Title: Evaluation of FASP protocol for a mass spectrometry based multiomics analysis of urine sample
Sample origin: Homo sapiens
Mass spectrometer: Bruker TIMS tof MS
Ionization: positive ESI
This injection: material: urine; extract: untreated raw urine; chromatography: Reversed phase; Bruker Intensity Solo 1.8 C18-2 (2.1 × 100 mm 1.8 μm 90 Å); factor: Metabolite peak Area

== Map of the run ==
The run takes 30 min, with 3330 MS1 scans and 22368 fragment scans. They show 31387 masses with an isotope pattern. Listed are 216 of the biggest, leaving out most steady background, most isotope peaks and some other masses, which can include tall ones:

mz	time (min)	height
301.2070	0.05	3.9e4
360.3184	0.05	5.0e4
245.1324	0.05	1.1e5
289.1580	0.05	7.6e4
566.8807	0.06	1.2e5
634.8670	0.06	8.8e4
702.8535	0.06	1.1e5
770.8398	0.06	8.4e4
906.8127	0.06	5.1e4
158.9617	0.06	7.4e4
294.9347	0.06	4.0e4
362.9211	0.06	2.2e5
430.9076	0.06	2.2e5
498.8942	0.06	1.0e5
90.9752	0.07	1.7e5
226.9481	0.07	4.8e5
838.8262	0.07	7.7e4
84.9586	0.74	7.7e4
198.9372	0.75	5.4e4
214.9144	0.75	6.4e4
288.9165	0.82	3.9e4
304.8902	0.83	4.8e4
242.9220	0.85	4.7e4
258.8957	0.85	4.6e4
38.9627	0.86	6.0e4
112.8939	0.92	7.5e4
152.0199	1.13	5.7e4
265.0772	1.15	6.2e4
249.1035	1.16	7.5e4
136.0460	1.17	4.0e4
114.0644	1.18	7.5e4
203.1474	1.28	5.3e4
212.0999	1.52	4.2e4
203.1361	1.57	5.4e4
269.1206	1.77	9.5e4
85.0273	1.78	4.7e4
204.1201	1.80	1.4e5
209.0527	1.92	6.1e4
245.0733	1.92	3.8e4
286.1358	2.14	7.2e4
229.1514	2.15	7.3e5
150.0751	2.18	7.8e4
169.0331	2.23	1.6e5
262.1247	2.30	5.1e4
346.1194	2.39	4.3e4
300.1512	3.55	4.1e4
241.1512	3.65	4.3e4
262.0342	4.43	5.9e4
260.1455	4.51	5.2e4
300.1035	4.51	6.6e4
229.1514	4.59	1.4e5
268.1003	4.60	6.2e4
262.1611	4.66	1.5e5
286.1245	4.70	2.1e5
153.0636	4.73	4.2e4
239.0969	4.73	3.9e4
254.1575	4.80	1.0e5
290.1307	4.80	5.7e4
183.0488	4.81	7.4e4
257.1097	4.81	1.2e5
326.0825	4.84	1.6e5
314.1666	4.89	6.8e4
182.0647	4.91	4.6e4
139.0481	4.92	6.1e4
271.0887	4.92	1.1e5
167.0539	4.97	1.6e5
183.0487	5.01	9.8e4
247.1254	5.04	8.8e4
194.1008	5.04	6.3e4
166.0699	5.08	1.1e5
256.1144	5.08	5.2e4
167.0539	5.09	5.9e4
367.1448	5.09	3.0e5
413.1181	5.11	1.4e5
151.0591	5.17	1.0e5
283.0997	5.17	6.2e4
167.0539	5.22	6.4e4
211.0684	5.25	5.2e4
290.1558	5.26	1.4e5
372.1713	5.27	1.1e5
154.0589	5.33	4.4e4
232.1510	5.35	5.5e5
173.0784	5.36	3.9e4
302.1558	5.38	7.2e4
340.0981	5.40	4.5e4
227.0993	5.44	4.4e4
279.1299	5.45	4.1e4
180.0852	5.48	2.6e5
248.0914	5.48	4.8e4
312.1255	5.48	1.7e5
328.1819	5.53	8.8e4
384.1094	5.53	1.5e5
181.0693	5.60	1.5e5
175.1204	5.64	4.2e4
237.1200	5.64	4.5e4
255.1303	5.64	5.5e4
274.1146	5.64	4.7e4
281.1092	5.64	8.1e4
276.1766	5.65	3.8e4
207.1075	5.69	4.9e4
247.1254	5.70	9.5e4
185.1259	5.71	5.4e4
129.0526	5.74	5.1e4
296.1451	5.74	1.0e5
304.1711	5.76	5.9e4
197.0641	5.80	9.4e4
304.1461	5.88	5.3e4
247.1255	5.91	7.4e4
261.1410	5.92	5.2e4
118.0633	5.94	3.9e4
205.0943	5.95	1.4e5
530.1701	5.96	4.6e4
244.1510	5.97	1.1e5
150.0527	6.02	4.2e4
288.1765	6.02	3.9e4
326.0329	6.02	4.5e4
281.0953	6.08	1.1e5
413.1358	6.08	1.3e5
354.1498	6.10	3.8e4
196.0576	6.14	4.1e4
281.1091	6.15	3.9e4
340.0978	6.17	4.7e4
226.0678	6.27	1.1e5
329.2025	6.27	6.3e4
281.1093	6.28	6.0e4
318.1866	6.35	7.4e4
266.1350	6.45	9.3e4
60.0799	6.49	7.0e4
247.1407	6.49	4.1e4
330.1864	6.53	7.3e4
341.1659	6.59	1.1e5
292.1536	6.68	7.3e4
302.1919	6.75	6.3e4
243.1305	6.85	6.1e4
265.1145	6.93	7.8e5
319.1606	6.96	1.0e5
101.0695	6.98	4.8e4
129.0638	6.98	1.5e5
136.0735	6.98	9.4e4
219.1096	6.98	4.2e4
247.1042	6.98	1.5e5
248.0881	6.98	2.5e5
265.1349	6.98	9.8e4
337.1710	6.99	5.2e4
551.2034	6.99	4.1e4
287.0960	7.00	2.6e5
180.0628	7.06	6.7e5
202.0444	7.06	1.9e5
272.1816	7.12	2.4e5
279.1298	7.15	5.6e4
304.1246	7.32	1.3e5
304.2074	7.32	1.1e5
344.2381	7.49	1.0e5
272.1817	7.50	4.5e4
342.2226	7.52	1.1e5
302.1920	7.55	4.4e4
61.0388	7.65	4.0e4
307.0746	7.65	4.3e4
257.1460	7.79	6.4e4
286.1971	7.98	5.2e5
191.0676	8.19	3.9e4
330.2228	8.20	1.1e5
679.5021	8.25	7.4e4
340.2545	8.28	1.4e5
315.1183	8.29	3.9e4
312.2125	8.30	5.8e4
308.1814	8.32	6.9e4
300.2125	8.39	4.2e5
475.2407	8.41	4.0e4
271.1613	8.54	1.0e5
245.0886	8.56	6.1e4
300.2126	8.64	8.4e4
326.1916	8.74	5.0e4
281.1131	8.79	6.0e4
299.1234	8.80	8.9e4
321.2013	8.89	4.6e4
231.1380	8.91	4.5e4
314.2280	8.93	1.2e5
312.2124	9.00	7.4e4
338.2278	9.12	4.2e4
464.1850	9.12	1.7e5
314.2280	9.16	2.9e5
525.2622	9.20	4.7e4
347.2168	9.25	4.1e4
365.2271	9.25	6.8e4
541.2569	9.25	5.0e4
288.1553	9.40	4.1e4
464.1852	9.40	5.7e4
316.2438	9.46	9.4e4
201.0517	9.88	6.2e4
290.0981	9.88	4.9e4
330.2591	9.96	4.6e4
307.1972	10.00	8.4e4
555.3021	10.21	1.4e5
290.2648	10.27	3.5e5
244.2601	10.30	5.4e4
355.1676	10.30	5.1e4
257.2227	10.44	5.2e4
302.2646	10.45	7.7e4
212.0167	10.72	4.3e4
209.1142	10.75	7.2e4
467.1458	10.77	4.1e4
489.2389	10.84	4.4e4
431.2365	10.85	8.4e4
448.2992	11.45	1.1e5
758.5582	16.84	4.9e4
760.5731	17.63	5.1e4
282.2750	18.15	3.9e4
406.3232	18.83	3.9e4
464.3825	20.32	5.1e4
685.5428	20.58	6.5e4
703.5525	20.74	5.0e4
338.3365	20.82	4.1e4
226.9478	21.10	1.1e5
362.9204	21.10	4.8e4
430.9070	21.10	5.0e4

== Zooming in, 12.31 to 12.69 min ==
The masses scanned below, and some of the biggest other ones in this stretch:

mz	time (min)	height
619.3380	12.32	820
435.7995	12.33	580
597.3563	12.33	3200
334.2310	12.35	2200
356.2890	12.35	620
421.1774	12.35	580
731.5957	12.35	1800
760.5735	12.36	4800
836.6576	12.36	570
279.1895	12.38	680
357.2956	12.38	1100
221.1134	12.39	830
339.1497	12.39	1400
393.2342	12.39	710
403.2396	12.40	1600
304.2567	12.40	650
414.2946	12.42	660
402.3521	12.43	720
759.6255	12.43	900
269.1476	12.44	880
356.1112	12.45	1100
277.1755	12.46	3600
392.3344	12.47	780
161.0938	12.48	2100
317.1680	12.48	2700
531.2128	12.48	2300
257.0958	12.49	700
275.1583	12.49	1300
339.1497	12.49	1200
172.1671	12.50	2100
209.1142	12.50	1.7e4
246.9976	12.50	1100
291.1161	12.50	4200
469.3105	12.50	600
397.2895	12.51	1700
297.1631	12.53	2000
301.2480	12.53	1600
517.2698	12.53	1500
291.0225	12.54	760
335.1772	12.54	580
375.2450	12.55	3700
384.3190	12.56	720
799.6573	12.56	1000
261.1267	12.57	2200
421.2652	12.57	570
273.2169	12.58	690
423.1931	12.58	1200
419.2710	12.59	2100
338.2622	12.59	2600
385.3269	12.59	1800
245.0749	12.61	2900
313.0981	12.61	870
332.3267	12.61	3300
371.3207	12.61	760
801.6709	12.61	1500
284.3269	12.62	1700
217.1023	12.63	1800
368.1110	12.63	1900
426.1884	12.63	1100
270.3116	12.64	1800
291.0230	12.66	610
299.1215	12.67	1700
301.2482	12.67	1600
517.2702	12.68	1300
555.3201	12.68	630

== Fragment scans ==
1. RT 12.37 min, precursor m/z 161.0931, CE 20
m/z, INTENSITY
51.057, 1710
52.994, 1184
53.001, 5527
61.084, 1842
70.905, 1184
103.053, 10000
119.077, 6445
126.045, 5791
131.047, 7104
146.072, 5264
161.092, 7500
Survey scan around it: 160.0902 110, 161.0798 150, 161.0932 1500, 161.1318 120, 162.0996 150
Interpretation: Ion formula probably C9H14NaO+.

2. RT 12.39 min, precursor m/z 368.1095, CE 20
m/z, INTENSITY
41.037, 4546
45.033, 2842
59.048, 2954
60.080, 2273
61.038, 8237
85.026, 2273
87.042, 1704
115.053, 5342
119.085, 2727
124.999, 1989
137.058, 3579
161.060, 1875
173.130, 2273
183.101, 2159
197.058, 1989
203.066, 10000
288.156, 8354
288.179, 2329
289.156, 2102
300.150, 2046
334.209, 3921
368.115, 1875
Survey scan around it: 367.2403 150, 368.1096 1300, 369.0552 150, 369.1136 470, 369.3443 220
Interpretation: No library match. No formula scored well. Mass differences fit SO3 to 288.156. By mass alone: 87.042 C4H7O2+, 60.080 C3H10N+, 59.048 C3H7O+, 45.033 C2H5O+, 41.037 C3H5+.

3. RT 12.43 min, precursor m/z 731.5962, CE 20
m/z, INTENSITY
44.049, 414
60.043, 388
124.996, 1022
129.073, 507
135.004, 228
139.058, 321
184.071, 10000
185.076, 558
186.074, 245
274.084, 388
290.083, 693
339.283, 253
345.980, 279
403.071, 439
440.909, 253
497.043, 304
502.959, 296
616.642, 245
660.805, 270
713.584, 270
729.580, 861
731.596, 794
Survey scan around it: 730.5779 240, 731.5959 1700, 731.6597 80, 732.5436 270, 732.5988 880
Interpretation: Ion formula C41H84N2O6P+; adduct and structure open. Class: Sphingolipids.
Fragment ions: 44.049 C2H6N+; 124.996 C4HN2O3+; 184.071 C5H15NO4P+; 731.596 precursor

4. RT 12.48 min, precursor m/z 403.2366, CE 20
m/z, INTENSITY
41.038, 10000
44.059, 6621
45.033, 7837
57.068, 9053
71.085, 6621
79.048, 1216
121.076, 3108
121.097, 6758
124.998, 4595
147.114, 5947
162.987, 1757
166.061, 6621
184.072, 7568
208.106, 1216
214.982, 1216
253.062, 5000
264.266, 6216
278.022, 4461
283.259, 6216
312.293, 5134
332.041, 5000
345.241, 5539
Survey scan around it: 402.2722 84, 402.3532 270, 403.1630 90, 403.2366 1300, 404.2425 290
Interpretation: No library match. No formula scored well. By mass alone: 71.085 C5H11+, 57.068 C4H9+, 45.033 C2H5O+, 41.038 C3H5+.

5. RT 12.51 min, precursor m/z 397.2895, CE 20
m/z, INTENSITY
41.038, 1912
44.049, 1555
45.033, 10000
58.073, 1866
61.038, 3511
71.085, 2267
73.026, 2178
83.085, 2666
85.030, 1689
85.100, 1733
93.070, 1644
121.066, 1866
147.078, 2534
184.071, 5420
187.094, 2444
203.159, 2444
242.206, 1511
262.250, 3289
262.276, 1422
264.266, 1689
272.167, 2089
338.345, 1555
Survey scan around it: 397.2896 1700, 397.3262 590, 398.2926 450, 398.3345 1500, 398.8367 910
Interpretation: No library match. No formula scored well. By mass alone: 93.070 C7H9+, 85.100 C6H13+, 83.085 C6H11+, 71.085 C5H11+, 45.033 C2H5O+, 44.049 C2H6N+, 41.038 C3H5+.

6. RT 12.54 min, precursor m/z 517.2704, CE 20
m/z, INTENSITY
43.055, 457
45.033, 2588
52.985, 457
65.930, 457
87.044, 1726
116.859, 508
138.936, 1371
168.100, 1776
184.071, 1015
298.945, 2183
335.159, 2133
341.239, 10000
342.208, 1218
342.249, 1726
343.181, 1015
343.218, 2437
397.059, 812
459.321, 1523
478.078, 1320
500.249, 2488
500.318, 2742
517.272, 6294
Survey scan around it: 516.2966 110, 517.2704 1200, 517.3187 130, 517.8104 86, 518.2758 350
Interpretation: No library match. No formula scored well. Mass differences fit NH3 to 500.249, C6H8O6 to 341.239. By mass alone: 87.044 C4H7O2+, 45.033 C2H5O+.

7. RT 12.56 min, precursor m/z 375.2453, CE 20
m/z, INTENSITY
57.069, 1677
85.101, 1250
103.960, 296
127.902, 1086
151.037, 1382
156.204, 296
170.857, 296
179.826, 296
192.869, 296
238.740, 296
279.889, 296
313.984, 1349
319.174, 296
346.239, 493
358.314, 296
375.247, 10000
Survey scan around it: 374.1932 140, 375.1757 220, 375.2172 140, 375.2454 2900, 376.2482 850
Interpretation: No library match. No formula scored well. By mass alone: 85.101 C6H13+, 57.069 C4H9+.

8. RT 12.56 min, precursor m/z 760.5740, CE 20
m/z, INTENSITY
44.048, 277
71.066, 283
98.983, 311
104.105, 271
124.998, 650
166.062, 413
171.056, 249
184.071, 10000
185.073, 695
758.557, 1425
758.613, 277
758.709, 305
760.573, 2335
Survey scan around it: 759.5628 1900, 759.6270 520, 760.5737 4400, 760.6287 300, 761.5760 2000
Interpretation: C42H83NO8P+; most likely C42H82NO8P as [M+H]+. No structure assigned. Class: Glycerophospholipids. This scan alone may not settle the call.
Fragment ions: 124.998 C2H6O4P+; 166.062 C5H13NO3P+; 184.071 C5H15NO4P+; 760.573 precursor

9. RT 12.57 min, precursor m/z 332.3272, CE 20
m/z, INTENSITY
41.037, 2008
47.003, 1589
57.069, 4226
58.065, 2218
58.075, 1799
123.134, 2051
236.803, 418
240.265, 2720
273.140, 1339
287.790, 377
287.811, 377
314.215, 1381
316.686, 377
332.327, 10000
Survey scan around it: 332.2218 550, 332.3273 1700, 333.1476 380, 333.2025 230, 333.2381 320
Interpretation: Tentatively Benzyl-dimethyl-tetradecylammonium, CCCCCCCCCCCCCC[N+](C)(C)Cc1ccccc1 or a related isomer (C23H42N, [M]+). Class: Benzene and substituted derivatives. This scan alone may not settle the call.
Fragment ions: 41.037 C3H5+; 57.069 C4H9+; 58.065 C3H8N+; 240.265 C16H34N+; 332.327 precursor

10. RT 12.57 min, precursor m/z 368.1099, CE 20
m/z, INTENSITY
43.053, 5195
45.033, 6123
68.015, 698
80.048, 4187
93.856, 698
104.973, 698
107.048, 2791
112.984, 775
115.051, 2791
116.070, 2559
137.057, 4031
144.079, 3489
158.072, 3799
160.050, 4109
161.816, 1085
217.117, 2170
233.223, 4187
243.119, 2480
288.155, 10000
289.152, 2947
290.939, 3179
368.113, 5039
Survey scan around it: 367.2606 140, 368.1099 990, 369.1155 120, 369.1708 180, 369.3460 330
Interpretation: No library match. Tentative formulas, best first: C12H22N3O8S+ 0.15. Mass differences fit SO3 to 288.155. By mass alone: 116.070 C5H10NO2+, 45.033 C2H5O+, 43.053 C3H7+.

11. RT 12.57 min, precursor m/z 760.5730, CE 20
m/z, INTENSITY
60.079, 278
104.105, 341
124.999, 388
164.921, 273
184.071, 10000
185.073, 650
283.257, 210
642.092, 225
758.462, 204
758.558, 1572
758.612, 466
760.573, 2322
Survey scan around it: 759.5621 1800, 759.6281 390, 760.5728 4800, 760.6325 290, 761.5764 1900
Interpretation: C42H83NO8P+; most likely C42H82NO8P as [M+H]+. No structure assigned. Class: Glycerophospholipids. This scan alone may not settle the call.
Fragment ions: 184.071 C5H15NO4P+; 760.573 precursor

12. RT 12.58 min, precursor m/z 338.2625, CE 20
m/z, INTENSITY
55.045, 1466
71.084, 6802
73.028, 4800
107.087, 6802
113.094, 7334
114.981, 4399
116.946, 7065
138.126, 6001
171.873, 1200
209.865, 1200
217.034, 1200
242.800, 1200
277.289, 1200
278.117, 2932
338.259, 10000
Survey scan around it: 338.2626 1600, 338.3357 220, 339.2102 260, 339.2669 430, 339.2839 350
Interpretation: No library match. No formula scored well. By mass alone: 73.028 C3H5O2+, 71.084 C5H11+.

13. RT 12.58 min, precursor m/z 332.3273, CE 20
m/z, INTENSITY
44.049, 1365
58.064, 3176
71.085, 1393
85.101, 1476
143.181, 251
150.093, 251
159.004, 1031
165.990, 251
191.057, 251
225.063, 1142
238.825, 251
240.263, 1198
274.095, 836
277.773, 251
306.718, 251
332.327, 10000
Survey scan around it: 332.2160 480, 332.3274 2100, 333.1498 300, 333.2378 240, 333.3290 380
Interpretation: [M]+ of C23H42N; probably Benzyl-dimethyl-tetradecylammonium, CCCCCCCCCCCCCC[N+](C)(C)Cc1ccccc1 or a near isomer.
Fragment ions: 44.049 C2H6N+; 58.064 C3H8N+; 71.085 C5H11+; 85.101 C6H13+; 332.327 precursor

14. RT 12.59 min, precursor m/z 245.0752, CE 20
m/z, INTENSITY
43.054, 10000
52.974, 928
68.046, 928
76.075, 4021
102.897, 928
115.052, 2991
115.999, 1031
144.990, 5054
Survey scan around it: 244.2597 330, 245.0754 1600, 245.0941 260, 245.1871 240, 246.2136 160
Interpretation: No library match. No formula scored well. By mass alone: 76.075 C3H10NO+, 43.054 C3H7+.

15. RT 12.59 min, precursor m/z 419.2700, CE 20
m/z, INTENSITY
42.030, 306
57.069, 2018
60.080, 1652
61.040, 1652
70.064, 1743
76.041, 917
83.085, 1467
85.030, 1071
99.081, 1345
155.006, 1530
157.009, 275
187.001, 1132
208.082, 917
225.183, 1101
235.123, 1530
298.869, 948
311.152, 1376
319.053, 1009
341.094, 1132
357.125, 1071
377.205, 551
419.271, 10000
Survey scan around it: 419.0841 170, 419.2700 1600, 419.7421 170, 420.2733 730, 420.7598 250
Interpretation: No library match. No formula scored well. By mass alone: 83.085 C6H11+, 70.064 C4H8N+, 60.080 C3H10N+, 57.069 C4H9+. Commonly read as 70.064 (proline immonium), though other structures fit.

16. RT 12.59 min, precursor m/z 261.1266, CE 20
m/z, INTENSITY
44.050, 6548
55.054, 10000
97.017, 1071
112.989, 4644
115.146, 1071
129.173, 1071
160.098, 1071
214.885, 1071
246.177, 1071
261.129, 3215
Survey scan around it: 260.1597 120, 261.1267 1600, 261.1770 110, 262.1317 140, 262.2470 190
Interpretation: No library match. No formula scored well. By mass alone: 115.146 C8H19+, 55.054 C4H7+, 44.050 C2H6N+.

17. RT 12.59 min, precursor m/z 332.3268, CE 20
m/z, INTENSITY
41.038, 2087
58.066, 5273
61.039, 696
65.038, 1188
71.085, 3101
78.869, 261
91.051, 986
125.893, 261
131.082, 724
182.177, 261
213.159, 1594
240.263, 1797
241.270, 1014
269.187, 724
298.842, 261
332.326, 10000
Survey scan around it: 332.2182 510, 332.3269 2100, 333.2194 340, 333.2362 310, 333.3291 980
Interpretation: Tentatively Benzyl-dimethyl-tetradecylammonium, CCCCCCCCCCCCCC[N+](C)(C)Cc1ccccc1 or a related isomer (C23H42N, [M]+). Class: Benzene and substituted derivatives.
Fragment ions: 41.038 C3H5+; 58.066 C3H8N+; 65.038 C5H5+; 71.085 C5H11+; 332.326 precursor

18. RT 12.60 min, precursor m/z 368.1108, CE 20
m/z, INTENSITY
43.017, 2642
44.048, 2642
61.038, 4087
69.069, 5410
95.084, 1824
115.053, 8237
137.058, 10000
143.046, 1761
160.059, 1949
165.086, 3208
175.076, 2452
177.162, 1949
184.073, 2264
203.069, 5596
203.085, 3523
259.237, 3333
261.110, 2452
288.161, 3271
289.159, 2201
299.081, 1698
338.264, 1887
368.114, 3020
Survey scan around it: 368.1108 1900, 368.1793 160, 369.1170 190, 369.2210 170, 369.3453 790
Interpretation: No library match. Tentative formulas, best first: C12H22N3O8S+ 0.19. By mass alone: 69.069 C5H9+, 44.048 C2H6N+, 43.017 C2H3O+.

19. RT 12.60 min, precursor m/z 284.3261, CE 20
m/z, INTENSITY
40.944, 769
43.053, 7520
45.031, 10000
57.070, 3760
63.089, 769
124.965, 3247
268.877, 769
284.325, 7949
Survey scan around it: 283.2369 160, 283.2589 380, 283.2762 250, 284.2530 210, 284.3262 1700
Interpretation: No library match. No formula scored well. By mass alone: 57.070 C4H9+, 45.031 C2H5O+, 43.053 C3H7+.

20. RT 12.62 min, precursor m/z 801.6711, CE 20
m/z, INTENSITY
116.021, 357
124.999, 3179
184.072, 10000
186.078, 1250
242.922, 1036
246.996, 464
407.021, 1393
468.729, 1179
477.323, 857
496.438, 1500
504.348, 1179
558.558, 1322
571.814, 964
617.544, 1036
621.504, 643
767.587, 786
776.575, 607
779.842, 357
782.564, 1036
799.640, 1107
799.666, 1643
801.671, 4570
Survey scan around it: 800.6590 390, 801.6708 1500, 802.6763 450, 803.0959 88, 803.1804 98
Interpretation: Tentatively the lipid SM 41:1;O2 (C46H93N2O6P, [M+H]+).
Fragment ions: 184.072 C5H15NO4P+; 558.558 C38H72NO+; 801.671 precursor

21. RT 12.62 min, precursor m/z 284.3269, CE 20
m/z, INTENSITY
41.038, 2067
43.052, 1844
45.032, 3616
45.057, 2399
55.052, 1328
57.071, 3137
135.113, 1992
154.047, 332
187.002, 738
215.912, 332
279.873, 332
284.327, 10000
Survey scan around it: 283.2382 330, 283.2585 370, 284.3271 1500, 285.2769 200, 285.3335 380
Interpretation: Ion formula C19H42N+; adduct and structure open. This scan alone may not settle the call.

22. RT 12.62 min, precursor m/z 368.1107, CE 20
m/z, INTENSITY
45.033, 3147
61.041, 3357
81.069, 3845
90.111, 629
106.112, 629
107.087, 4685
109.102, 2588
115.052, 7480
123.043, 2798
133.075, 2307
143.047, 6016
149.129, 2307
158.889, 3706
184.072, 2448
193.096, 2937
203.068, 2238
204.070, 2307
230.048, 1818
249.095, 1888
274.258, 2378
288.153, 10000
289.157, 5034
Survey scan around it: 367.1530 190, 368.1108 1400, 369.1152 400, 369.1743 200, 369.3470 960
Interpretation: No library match. Tentative formulas, best first: C12H22N3O8S+ 0.09. Mass differences fit SO3 to 288.153. By mass alone: 109.102 C8H13+, 45.033 C2H5O+.

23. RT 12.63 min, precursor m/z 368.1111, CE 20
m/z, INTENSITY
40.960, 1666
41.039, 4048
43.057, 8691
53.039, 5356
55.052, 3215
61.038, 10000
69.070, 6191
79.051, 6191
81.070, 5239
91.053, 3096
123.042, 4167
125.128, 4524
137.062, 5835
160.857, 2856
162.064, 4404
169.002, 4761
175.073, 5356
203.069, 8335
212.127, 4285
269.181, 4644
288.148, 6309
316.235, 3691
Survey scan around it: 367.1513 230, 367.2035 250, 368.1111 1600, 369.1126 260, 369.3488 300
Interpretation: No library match. No formula scored well. Mass differences fit HPO3 to 288.148. By mass alone: 81.070 C6H9+, 69.070 C5H9+, 53.039 C4H5+, 41.039 C3H5+.

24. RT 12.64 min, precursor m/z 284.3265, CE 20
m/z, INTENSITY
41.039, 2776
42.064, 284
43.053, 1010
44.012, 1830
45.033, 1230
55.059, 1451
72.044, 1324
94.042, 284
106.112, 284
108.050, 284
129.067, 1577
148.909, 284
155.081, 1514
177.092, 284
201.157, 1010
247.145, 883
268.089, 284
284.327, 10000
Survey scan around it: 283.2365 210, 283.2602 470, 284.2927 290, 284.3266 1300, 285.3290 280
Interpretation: Ion formula C19H42N+; adduct and structure open. This scan alone may not settle the call.

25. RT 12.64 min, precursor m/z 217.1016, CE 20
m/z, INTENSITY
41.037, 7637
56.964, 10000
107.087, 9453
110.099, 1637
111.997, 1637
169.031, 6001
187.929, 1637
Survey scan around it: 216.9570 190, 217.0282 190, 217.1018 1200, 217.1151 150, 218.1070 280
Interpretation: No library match. No formula scored well. By mass alone: 107.087 C8H11+, 41.037 C3H5+.

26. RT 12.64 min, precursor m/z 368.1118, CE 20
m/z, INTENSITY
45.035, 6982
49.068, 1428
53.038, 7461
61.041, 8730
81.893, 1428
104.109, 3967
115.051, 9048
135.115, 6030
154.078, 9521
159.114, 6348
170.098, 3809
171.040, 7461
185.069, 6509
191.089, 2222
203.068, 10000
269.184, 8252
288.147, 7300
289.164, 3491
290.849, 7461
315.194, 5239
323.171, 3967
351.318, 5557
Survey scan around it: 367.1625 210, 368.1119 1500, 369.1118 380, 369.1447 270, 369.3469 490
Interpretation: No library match. No formula scored well. Mass differences fit HPO3 to 288.147. By mass alone: 45.035 C2H5O+.

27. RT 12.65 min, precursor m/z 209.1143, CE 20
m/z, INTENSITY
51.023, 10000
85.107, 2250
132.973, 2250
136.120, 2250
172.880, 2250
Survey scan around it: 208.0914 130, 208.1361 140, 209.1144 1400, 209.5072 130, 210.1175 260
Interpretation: C12H17O3+; most likely C12H16O3 as [M+H]+. No structure assigned. This scan alone may not settle the call.
Possible structures for C12H16O3 [M+H]+ (probability): 11% 1-(2,4-dihydroxyphenyl)-1-hexanone, CCCCCC(=O)c1ccc(O)cc1O; 89% not listed
Fragment ions: 51.023 C4H3+

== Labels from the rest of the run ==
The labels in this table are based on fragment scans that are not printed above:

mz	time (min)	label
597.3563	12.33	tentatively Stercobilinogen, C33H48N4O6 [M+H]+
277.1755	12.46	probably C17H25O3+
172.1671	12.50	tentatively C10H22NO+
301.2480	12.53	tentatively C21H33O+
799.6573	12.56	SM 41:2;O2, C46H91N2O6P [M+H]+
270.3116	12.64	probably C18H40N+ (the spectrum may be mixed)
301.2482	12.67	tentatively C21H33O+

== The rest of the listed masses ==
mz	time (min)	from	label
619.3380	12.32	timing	probably [M+Na]+ of the molecule that gives 597.3563 (tentatively Stercobilinogen)
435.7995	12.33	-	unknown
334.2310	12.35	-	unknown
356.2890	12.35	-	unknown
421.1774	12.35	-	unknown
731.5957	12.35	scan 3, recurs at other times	C41H84N2O6P+ (perhaps background, or a peak's tail)
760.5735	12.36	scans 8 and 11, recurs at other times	probably C42H82NO8P [M+H]+ (perhaps background, or a peak's tail)
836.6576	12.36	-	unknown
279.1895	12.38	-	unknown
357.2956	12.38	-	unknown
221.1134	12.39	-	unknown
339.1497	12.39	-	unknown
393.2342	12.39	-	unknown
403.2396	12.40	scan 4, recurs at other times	unknown (perhaps background, or a peak's tail)
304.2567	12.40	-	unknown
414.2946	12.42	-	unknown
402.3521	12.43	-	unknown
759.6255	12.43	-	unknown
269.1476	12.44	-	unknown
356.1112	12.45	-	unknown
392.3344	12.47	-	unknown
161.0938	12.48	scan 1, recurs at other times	tentatively C9H14NaO+ (perhaps background, or a peak's tail)
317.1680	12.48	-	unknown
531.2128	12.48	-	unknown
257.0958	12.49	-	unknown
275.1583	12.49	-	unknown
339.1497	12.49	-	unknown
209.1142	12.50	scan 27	probably C12H16O3 [M+H]+
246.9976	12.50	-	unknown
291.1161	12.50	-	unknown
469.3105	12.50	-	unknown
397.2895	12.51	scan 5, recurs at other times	unknown (perhaps background, or a peak's tail)
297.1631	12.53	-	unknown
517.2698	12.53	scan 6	unknown
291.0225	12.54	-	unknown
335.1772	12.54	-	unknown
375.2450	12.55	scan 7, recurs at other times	unknown (perhaps background, or a peak's tail)
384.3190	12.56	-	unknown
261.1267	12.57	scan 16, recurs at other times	unknown (perhaps background, or a peak's tail)
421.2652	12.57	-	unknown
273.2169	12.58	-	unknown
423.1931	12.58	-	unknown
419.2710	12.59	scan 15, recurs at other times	unknown (perhaps background, or a peak's tail)
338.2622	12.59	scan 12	unknown
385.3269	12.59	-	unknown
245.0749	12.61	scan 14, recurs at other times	unknown (perhaps background, or a peak's tail)
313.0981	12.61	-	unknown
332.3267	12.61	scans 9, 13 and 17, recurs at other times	likely Benzyl-dimethyl-tetradecylammonium or an isomer, C23H42N [M]+, usually a lab contaminant (perhaps background, or a peak's tail)
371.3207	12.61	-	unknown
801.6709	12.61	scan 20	tentatively SM 41:1;O2, C46H93N2O6P [M+H]+
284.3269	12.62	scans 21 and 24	probably C19H42N+
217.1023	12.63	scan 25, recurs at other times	unknown (perhaps background, or a peak's tail)
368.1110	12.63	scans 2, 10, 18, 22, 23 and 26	unknown
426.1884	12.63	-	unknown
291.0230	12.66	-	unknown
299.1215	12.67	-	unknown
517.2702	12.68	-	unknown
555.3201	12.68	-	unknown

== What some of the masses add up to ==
- At 12.33 min, 2 masses probably come from one molecule, tentatively Stercobilinogen (C33H48N4O6): 597.3563 [M+H]+ and 619.3380 [M+Na]+.